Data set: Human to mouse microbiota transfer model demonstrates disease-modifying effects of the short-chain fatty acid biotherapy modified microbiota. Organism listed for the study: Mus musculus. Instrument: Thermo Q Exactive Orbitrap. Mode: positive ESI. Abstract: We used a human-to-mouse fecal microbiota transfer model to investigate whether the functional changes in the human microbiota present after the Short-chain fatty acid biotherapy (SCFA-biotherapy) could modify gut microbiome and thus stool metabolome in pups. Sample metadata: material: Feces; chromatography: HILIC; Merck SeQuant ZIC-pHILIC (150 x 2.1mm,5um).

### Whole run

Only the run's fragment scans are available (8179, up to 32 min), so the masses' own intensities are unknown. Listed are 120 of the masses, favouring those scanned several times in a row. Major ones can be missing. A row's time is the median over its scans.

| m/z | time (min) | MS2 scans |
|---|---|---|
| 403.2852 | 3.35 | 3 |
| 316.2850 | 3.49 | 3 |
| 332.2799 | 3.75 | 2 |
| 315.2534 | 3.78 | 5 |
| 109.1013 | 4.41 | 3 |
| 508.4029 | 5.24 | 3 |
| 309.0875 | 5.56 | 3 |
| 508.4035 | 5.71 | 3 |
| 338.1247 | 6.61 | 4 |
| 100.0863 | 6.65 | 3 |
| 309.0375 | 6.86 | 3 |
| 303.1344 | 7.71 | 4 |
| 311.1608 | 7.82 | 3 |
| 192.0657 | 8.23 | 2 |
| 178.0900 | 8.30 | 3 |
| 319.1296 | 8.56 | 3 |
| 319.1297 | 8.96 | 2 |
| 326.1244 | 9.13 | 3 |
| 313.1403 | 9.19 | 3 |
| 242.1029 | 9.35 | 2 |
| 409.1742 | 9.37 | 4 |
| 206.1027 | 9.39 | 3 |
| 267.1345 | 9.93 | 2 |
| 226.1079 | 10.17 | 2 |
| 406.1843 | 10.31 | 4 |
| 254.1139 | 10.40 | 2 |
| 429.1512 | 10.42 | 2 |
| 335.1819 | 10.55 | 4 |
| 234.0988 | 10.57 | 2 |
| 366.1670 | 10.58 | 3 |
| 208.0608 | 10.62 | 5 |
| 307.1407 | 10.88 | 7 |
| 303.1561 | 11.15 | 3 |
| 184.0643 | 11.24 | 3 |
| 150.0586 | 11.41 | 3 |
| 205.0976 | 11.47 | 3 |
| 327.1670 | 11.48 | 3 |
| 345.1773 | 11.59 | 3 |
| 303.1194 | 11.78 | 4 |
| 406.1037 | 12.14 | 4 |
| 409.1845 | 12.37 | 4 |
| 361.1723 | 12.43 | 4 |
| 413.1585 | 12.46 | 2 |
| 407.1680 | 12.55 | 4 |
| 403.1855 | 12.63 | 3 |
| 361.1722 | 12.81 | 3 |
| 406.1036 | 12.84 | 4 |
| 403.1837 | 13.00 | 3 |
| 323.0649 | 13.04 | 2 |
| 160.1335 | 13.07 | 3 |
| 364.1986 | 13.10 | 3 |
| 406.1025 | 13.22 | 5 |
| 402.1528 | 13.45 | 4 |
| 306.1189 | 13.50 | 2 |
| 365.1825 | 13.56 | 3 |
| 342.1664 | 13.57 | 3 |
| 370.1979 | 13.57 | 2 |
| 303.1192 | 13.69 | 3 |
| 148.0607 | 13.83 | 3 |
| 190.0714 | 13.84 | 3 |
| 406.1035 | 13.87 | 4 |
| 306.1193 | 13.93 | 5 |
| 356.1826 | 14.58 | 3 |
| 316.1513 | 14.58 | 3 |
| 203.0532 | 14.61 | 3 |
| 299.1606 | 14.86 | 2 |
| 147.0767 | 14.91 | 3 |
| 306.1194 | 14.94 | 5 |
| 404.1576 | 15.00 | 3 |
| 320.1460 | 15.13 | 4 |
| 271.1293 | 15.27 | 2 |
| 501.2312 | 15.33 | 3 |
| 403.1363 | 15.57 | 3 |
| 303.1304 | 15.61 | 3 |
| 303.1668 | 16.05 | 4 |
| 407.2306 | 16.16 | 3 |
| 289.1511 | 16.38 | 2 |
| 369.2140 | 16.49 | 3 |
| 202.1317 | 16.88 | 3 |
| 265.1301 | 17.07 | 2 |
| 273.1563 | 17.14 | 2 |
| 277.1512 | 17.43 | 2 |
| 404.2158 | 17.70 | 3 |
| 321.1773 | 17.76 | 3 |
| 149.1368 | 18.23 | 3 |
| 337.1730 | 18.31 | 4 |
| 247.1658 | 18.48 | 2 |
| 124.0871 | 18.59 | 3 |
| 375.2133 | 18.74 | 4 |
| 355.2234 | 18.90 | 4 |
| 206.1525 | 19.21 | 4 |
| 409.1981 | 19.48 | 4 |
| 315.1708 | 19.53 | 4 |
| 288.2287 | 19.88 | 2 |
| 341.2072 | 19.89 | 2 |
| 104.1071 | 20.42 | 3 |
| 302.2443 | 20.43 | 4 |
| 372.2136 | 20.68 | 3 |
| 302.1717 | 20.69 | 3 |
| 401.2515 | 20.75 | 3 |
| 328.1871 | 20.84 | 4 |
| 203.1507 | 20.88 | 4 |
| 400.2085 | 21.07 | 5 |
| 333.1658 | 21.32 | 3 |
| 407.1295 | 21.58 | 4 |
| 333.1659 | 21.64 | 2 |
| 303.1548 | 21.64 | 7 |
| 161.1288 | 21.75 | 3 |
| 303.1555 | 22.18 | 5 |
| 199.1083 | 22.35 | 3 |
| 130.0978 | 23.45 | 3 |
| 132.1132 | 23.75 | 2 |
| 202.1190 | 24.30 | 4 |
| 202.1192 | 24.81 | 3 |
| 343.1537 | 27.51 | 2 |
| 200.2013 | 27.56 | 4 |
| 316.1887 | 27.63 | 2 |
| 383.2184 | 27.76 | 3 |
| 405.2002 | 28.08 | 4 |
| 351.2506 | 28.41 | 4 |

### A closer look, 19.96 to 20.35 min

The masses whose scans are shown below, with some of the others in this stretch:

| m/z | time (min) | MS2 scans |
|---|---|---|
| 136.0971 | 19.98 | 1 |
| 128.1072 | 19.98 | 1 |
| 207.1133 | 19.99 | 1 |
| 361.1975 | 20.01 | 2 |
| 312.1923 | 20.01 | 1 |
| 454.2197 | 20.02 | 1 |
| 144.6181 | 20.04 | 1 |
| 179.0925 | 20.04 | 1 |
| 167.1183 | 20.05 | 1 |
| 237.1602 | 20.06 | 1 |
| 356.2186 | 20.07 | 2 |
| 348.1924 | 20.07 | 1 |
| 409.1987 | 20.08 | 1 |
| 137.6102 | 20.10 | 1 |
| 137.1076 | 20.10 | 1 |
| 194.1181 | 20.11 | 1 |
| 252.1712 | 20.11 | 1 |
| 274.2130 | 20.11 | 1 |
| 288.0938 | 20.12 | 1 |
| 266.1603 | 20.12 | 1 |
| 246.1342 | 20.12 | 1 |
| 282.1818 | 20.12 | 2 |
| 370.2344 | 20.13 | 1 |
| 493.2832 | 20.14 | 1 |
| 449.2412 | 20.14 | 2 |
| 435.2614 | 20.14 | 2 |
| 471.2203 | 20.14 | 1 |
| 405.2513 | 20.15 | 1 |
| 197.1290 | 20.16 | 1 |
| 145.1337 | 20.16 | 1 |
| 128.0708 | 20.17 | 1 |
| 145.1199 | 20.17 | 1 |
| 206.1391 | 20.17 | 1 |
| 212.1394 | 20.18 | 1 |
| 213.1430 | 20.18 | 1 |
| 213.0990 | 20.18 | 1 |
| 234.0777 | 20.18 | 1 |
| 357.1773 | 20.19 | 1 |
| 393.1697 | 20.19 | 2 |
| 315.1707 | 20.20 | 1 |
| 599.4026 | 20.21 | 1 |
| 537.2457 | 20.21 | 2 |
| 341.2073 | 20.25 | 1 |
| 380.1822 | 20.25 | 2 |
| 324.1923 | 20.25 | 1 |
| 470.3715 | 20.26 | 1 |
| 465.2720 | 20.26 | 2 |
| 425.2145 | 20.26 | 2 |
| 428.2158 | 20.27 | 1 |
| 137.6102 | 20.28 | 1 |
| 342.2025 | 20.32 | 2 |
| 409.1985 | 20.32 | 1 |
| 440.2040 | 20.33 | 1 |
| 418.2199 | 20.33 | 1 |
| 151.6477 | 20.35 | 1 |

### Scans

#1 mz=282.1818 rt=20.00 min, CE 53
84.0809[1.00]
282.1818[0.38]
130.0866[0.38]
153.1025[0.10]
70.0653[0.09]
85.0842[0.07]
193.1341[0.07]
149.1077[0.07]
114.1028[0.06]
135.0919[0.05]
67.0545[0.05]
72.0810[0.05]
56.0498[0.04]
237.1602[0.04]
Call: The ion is C14H24N3O3+. (p = 0.97). Class: Carboxylic acids and derivatives.
Annotated peaks:
67.0545: C5H7+
70.0653: C4H8N+
72.0810: C4H10N+
84.0809: C5H10N+ (loss of C9H14N2O3)
114.1028: C5H12N3+ (loss of C9H12O3)
130.0866: C6H12NO2+ (loss of C8H12N2O)
135.0919: C8H11N2+ (loss of C6H13NO3)
149.1077: C9H13N2+ (loss of C5H11NO3)
153.1025: C8H13N2O+ (loss of C6H11NO2)
193.1341: C11H17N2O+ (loss of C3H7NO2)
282.1818: C14H24N3O3+ precursor

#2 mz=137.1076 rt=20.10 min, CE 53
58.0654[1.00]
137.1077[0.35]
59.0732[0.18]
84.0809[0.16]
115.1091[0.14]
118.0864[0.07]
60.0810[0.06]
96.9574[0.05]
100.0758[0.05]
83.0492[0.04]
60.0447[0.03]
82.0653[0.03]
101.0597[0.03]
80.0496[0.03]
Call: Low-mass fragments fit 84.0809 C5H10N+, 58.0654 C3H8N+. The spectrum may be mixed.

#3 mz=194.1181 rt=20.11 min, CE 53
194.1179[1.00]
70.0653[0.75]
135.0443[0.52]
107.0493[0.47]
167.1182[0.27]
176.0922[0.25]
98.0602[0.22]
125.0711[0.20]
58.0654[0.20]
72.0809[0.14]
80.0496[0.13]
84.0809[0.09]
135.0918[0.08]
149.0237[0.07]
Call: The ion is C11H16NO2+. (p = 0.96).
Annotated peaks:
58.0654: C3H8N+ (loss of C8H8O2)
70.0653: C4H8N+ (loss of C7H8O2)
72.0809: C4H10N+ (loss of C7H6O2)
80.0496: C5H6N+ (loss of C6H10O2)
84.0809: C5H10N+ (loss of C6H6O2)
98.0602: C5H8NO+ (loss of C6H8O)
107.0493: C7H7O+ (loss of C4H9NO)
135.0443: C8H7O2+ (loss of C3H9N)
194.1179: C11H16NO2+ precursor

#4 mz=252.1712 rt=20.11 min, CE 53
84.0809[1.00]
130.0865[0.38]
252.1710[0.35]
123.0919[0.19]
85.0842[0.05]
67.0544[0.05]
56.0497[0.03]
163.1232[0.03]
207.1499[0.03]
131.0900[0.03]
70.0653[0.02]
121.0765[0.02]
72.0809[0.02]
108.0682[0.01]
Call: C13H22N3O2+; most likely C13H22N3O2 as [M]+. No structure assigned. (p = 0.90). Class: Carboxylic acids and derivatives.
Annotated peaks:
67.0544: C5H7+ (loss of C8H15N3O2)
84.0809: C5H10N+ (loss of C8H12N2O2)
123.0919: C7H11N2+ (loss of C6H11NO2)
130.0865: C6H12NO2+ (loss of C7H10N2)
252.1710: C13H22N3O2+ precursor
Chance of each structure for C13H22N3O2 [M]+:
CN(C)c1cc[n+](CCCCC(N)C(=O)O)cc1 (in silico): 0.20
not listed: 0.80

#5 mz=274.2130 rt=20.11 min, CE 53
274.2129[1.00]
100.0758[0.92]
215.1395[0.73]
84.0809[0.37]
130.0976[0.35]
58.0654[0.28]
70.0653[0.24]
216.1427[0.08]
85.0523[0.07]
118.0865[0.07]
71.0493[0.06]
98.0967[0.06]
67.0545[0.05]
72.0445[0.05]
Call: Tentative composition C13H28N3O3+. (p = 0.57).
Annotated peaks:
58.0654: C3H8N+
67.0545: C5H7+
70.0653: C4H8N+
71.0493: C4H7O+
72.0445: C3H6NO+
84.0809: C5H10N+ (loss of C8H18N2O3)
98.0967: C6H12N+ (loss of C7H16N2O3)
100.0758: C5H10NO+ (loss of C8H18N2O2)
118.0865: C5H12NO2+ (loss of C8H16N2O)
130.0976: C5H12N3O+ (loss of C8H16O2)
215.1395: C10H19N2O3+ (loss of C3H9N)
274.2129: C13H28N3O3+ precursor

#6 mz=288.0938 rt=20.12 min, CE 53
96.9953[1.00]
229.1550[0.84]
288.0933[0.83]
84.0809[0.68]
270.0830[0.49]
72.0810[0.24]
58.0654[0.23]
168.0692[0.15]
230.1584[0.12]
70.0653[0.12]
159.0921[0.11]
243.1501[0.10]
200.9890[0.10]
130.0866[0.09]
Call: Losses from the precursor: H2O to 270.0830. Low-mass fragments fit 159.0921 C10H11N2+, 84.0809 C5H10N+, 72.0810 C4H10N+, 70.0653 C4H8N+, 58.0654 C3H8N+. The spectrum may be mixed.

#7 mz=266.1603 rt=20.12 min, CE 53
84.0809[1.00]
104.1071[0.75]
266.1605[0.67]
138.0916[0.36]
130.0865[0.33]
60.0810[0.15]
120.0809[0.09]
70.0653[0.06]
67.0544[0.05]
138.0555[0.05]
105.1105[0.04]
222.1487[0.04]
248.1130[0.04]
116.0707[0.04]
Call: Tentative composition C11H24NO6+. (p = 0.85).
Annotated peaks:
60.0810: C3H10N+
67.0544: C5H7+
70.0653: C4H8N+ (loss of C7H16O6)
84.0809: C5H10N+ (loss of C6H14O6)
104.1071: C5H14NO+ (loss of C6H10O5)
120.0809: C8H10N+
130.0865: C6H12NO2+ (loss of C5H12O4)
138.0555: C7H8NO2+
138.0916: C8H12NO+
266.1605: C11H24NO6+ precursor
Chance of each structure for C11H23NO6 [M+H]+:
5-aminopentyl beta-mannopyranoside, NCCCCCOC1OC(CO)C(O)C(O)C1O: 0.15
CN(C)CCCOC1OC(C(O)CO)C(O)C1O: 0.08
6-[3-(dimethylamino)propoxymethyl]oxane-2,3,4,5-tetrol, CN(C)CCCOCC1OC(O)C(O)C(O)C1O: 0.04
not listed: 0.73

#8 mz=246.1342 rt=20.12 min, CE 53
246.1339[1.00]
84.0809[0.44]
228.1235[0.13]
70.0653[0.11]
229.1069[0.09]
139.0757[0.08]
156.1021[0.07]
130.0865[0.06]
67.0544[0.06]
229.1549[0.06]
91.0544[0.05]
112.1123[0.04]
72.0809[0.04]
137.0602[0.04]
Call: The ion is C11H20NO5+. (p = 0.93).
Annotated peaks:
67.0544: C5H7+ (loss of C6H13NO5)
70.0653: C4H8N+ (loss of C7H12O5)
72.0809: C4H10N+ (loss of C7H10O5)
84.0809: C5H10N+ (loss of C6H10O5)
91.0544: C7H7+
112.1123: C7H14N+ (loss of C4H6O5)
130.0865: C6H12NO2+ (loss of C5H8O3)
137.0602: C8H9O2+
139.0757: C8H11O2+ (loss of C3H9NO3)
156.1021: C8H14NO2+ (loss of C3H6O3)
228.1235: C11H18NO4+ (loss of H2O)
229.1069: C11H17O5+ (loss of NH3)
246.1339: C11H20NO5+ precursor

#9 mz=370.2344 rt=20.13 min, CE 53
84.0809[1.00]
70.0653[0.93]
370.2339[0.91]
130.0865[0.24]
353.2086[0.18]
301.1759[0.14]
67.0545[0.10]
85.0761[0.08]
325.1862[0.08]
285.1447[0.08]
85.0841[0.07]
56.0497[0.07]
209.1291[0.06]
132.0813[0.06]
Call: C18H32N3O5+ fits the precursor's mass; [M+H]+ of C18H31N3O5. Structure not assigned.
Annotated peaks:
56.0497: C3H6N+
67.0545: C5H7+
70.0653: C4H8N+
84.0809: C5H10N+
85.0761: C4H9N2+
130.0865: C6H12NO2+
132.0813: C9H10N+
209.1291: C11H17N2O2+ (loss of C7H15NO3)
285.1447: C13H21N2O5+ (loss of C5H11N)
301.1759: C14H25N2O5+ (loss of C4H7N)
353.2086: C18H29N2O5+ (loss of NH3)
370.2339: C18H32N3O5+ precursor

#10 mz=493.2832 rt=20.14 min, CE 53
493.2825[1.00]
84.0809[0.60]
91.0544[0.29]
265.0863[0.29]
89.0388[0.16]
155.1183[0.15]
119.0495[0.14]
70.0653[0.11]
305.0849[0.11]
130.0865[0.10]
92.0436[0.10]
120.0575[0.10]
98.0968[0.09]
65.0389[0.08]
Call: Low-mass fragments fit 155.1183 C8H15N2O+, 130.0865 C6H12NO2+, 98.0968 C6H12N+, 91.0544 C7H7+, 89.0388 C7H5+, 84.0809 C5H10N+, 70.0653 C4H8N+, 65.0389 C5H5+.

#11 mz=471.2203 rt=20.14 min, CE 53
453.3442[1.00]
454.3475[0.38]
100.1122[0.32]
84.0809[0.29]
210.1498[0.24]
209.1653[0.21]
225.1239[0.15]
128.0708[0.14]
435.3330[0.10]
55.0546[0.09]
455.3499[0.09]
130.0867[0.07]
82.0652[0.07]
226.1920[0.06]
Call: Low-mass fragments fit 130.0867 C6H12NO2+, 128.0708 C6H10NO2+, 100.1122 C6H14N+, 84.0809 C5H10N+, 82.0652 C5H8N+, 55.0546 C4H7+.

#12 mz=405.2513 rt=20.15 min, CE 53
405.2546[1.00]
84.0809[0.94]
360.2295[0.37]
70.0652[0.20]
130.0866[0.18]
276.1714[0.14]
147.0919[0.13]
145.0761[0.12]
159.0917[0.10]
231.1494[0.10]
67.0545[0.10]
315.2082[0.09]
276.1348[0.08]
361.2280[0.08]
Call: Losses from the precursor: CH3NO to 360.2295. Low-mass fragments fit 159.0917 C10H11N2+, 147.0919 C9H11N2+, 145.0761 C9H9N2+, 130.0866 C6H12NO2+, 84.0809 C5H10N+, 70.0652 C4H8N+, 67.0545 C5H7+.

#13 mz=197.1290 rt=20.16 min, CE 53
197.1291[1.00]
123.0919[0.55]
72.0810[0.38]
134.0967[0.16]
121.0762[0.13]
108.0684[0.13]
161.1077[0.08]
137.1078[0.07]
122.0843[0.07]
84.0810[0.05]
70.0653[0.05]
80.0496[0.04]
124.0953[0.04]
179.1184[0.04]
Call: Tentative composition C10H17N2O2+. (p = 0.82).
Annotated peaks:
70.0653: C4H8N+ (loss of C6H9NO2)
72.0810: C4H10N+ (loss of C6H7NO2)
80.0496: C5H6N+ (loss of C5H11NO2)
84.0810: C5H10N+ (loss of C5H7NO2)
108.0684: C6H8N2+•
121.0762: C7H9N2+ (loss of C3H8O2)
122.0843: C7H10N2+•
123.0919: C7H11N2+ (loss of C3H6O2)
134.0967: C9H12N+ (loss of CH5NO2)
137.1078: C8H13N2+ (loss of C2H4O2)
161.1077: C10H13N2+ (loss of 2 H2O)
179.1184: C10H15N2O+ (loss of H2O)
197.1291: C10H17N2O2+ precursor

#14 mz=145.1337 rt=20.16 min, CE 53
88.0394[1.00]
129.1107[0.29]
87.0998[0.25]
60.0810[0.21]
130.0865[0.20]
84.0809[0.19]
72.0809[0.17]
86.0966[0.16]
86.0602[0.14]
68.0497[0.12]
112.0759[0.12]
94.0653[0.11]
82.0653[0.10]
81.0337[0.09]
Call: Tentative composition C7H17N2O+. Much of the strong signal is not assigned to this ion.

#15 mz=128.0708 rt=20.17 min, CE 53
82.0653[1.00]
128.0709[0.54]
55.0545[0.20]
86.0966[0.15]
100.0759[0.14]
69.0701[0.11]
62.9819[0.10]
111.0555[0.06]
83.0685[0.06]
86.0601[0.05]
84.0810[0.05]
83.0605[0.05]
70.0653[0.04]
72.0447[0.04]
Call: The ion is C6H10NO2+. (p = 1.00).
Annotated peaks:
55.0545: C4H7+ (loss of C2H3NO2)
69.0701: C5H9+ (loss of CHNO2)
70.0653: C4H8N+ (loss of C2H2O2)
72.0447: C3H6NO+ (loss of C3H4O)
82.0653: C5H8N+ (loss of CH2O2)
84.0810: C5H10N+ (loss of CO2)
86.0601: C4H8NO+ (loss of C2H2O)
100.0759: C5H10NO+ (loss of CO)
128.0709: C6H10NO2+ precursor

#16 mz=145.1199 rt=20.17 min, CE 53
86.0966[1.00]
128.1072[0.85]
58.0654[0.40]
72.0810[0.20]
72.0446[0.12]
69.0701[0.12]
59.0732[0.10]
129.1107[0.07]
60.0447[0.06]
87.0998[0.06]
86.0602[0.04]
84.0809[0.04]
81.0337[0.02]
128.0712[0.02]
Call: Low-mass fragments fit 86.0966 C5H12N+, 72.0810 C4H10N+, 72.0446 C3H6NO+, 69.0701 C5H9+. The spectrum may be mixed.

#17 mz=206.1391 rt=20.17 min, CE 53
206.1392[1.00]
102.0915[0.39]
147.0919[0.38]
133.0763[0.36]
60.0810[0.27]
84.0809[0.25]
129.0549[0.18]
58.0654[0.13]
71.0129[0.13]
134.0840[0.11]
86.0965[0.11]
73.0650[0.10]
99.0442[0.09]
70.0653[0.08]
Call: Tentative composition C9H20NO4+. (p = 0.83).
Annotated peaks:
58.0654: C3H8N+ (loss of C6H12O4)
60.0810: C3H10N+ (loss of C6H10O4)
70.0653: C4H8N+ (loss of C5H12O4)
71.0129: C3H3O2+
73.0650: C4H9O+ (loss of C5H11NO3)
84.0809: C5H10N+ (loss of C4H10O4)
86.0965: C5H12N+ (loss of C4H8O4)
99.0442: C5H7O2+
102.0915: C5H12NO+ (loss of C4H8O3)
129.0549: C6H9O3+
206.1392: C9H20NO4+ precursor

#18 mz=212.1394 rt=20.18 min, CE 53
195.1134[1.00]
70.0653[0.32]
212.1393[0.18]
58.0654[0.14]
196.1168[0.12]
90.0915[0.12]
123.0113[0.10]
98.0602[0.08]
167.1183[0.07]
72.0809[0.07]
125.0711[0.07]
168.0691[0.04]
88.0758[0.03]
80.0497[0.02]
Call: The ion is C10H18N3O2+. (p = 0.99).
Annotated peaks:
58.0654: C3H8N+ (loss of C7H10N2O2)
70.0653: C4H8N+ (loss of C6H10N2O2)
72.0809: C4H10N+ (loss of C6H8N2O2)
90.0915: C4H12NO+ (loss of C6H6N2O)
98.0602: C5H8NO+ (loss of C5H10N2O)
125.0711: C6H9N2O+ (loss of C4H9NO)
167.1183: C9H15N2O+ (loss of CH3NO)
195.1134: C10H15N2O2+ (loss of NH3)
212.1393: C10H18N3O2+ precursor
Chance of each structure:
O=C1C2CCCN2C(=O)C2CCCN12 as [M+NH4]+: 0.17
NCCCC1NC(=O)C2CCCN2C1=O as [M+H]+: 0.04
not listed: 0.79

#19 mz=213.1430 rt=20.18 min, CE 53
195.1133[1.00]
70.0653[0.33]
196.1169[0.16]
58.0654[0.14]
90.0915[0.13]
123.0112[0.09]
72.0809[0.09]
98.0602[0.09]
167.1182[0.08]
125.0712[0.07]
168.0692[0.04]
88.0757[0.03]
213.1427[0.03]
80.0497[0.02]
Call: The ion is C10H18N3O2+. The selected precursor is its M+1 isotope peak. (p = 0.97) The spectrum may be mixed.

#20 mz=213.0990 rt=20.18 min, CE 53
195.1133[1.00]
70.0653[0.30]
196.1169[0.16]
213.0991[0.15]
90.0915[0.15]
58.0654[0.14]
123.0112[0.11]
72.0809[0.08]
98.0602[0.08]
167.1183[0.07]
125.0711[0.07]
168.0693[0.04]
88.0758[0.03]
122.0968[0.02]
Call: Low-mass fragments fit 125.0711 C6H9N2O+, 98.0602 C5H8NO+, 90.0915 C4H12NO+, 72.0809 C4H10N+, 70.0653 C4H8N+, 58.0654 C3H8N+. The spectrum may be mixed.

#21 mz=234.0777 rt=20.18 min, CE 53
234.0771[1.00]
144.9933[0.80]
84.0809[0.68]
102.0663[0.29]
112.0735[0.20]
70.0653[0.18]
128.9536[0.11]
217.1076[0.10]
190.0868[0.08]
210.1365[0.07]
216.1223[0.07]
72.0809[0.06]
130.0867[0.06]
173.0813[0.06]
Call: Tentative composition C7H17NNaO4S+. This spectrum alone may not be enough to confirm it. (p = 0.82).
Annotated peaks:
70.0653: C4H8N+
72.0809: C4H10N+ (loss of C3H7NaO4S)
84.0809: C5H10N+
112.0735: C4H11NNaO+ (loss of C3H6O3S)
130.0867: C6H12NO2+
144.9933: C3H6NaO3S+ (loss of C4H11NO)
234.0771: C7H17NNaO4S+ precursor
Chance of each structure for C7H17NO4S [M+Na]+:
C[N+](C)(CCO)CCCS(=O)(=O)[O-]: 0.32
not listed: 0.68

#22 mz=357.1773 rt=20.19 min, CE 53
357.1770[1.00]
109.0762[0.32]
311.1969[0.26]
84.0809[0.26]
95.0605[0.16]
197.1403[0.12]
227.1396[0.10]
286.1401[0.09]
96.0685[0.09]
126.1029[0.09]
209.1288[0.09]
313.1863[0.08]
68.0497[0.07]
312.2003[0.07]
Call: Tentative composition C15H25N4O6+. (p = 0.78).
Annotated peaks:
68.0497: C4H6N+
84.0809: C5H10N+
95.0605: C5H7N2+
109.0762: C6H9N2+
126.1029: C6H12N3+
197.1403: C9H17N4O+ (loss of C6H8O5)
209.1288: C11H17N2O2+ (loss of C4H8N2O4)
227.1396: C11H19N2O3+ (loss of C4H6N2O3)
286.1401: C12H20N3O5+ (loss of C3H5NO)
357.1770: C15H25N4O6+ precursor

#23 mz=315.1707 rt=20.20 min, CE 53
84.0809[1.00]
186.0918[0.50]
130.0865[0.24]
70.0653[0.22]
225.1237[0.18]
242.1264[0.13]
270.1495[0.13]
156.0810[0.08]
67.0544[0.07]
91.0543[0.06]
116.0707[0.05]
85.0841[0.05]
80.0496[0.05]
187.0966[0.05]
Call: The ion is C18H23N2O3+. (p = 0.98).
Annotated peaks:
67.0544: C5H7+
70.0653: C4H8N+
80.0496: C5H6N+
84.0809: C5H10N+
91.0543: C7H7+
116.0707: C5H10NO2+ (loss of C13H13NO)
130.0865: C6H12NO2+ (loss of C12H11NO)
156.0810: C11H10N+ (loss of C7H13NO3)
186.0918: C12H12NO+ (loss of C6H11NO2)
225.1237: C11H17N2O3+ (loss of C7H6)
270.1495: C17H20NO2+ (loss of CH3NO)

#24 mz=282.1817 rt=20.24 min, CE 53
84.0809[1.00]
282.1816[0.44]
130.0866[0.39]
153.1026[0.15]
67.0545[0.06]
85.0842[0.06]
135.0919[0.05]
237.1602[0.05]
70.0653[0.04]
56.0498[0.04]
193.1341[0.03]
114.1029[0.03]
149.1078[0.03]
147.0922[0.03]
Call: The ion is C14H24N3O3+. (p = 0.97). Class: Carboxylic acids and derivatives.
Annotated peaks:
67.0545: C5H7+
84.0809: C5H10N+ (loss of C9H14N2O3)
130.0866: C6H12NO2+ (loss of C8H12N2O)
135.0919: C8H11N2+ (loss of C6H13NO3)
153.1026: C8H13N2O+ (loss of C6H11NO2)
237.1602: C13H21N2O2+ (loss of CH3NO)
282.1816: C14H24N3O3+ precursor

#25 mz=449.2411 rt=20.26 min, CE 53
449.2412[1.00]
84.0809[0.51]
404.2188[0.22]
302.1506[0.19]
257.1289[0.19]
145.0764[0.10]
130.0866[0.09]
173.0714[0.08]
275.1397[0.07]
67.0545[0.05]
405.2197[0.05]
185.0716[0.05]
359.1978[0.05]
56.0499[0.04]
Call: Losses from the precursor: CH3NO to 404.2188. Low-mass fragments fit 145.0764 C9H9N2+, 130.0866 C6H12NO2+, 84.0809 C5H10N+, 67.0545 C5H7+, 56.0499 C3H6N+.

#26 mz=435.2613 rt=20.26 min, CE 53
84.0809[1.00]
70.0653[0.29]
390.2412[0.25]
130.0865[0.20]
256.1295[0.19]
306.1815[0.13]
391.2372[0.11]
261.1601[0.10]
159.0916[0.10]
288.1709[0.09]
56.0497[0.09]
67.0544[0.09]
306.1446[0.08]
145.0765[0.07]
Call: Formula candidates: C22H35N4O5+ 0.62. Top candidate: [M+H]+ of C22H34N4O5. Assuming C22H35N4O5+: assigned ions: 306.1815 C16H24N3O3+, 306.1446 C15H20N3O4+, 288.1709 C16H22N3O2+, 261.1601 C15H21N2O2+, 256.1295 C11H18N3O4+, 159.0916 C10H11N2+, 145.0765 C9H9N2+, 130.0865 C6H12NO2+, 84.0809 C5H10N+, 70.0653 C4H8N+, 67.0544 C5H7+, 56.0497 C3H6N+.

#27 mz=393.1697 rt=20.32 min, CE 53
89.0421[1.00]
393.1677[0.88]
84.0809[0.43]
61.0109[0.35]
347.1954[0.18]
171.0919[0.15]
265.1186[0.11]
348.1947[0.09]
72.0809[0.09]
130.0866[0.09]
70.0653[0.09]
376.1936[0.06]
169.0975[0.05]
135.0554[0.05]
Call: Formula candidates: C16H29N2O7S+ 0.75. Assuming C16H29N2O7S+: fragment formulas: 265.1186 C13H17N2O4+, 171.0919 C11H11N2+, 169.0975 C8H13N2O2+, 135.0554 C7H7N2O+, 130.0866 C6H12NO2+, 89.0421 C4H9S+, 84.0809 C5H10N+, 72.0809 C4H10N+, 70.0653 C4H8N+, 61.0109 C2H5S+.

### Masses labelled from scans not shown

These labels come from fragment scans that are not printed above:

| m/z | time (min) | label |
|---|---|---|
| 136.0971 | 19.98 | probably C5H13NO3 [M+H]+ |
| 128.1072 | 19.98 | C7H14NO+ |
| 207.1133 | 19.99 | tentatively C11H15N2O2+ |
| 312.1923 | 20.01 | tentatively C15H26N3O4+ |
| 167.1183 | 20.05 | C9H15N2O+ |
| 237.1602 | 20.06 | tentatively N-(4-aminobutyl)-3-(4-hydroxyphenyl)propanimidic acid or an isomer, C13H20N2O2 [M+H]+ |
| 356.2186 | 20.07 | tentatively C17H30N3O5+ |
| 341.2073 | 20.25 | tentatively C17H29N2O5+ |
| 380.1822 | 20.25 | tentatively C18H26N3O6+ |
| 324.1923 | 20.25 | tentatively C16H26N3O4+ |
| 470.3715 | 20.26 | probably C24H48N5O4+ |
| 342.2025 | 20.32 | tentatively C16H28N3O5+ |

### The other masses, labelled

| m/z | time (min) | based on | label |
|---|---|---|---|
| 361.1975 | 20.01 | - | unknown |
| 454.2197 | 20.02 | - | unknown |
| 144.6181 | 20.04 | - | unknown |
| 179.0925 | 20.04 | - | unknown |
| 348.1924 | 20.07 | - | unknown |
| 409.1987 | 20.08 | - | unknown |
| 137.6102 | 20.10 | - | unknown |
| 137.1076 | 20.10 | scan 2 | unknown |
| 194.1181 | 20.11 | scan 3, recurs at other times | C11H16NO2+ (perhaps background, or a peak's tail) |
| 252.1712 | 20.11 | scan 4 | probably C13H22N3O2 [M]+ |
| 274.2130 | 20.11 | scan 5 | tentatively C13H28N3O3+ |
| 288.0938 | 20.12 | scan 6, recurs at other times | unknown (perhaps background, or a peak's tail) |
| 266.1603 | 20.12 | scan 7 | tentatively C11H24NO6+ |
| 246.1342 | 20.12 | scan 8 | C11H20NO5+ |
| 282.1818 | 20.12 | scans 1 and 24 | C14H24N3O3+ |
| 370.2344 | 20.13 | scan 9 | probably C18H31N3O5 [M+H]+ |
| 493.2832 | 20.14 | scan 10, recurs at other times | unknown (perhaps background, or a peak's tail) |
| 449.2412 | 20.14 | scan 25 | unknown |
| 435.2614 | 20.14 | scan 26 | unknown |
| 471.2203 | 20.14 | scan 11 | unknown |
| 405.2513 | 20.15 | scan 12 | unknown |
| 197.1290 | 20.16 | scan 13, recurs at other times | tentatively C10H17N2O2+ (perhaps background, or a peak's tail) |
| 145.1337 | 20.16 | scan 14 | tentatively C7H17N2O+ (the spectrum may be mixed) |
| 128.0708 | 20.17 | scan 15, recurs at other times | C6H10NO2+ (perhaps background, or a peak's tail) |
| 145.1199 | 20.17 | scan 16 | unknown |
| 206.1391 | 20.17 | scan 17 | tentatively C9H20NO4+ |
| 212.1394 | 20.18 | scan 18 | C10H18N3O2+ |
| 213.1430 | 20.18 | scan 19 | perhaps an isotope peak of C10H18N3O2+ |
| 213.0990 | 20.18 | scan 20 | unknown |
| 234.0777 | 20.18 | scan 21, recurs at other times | tentatively C7H17NNaO4S+ (perhaps background, or a peak's tail) |
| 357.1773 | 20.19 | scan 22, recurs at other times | tentatively C15H25N4O6+ (perhaps background, or a peak's tail) |
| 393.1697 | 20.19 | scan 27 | unknown |
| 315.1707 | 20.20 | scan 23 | C18H23N2O3+ |
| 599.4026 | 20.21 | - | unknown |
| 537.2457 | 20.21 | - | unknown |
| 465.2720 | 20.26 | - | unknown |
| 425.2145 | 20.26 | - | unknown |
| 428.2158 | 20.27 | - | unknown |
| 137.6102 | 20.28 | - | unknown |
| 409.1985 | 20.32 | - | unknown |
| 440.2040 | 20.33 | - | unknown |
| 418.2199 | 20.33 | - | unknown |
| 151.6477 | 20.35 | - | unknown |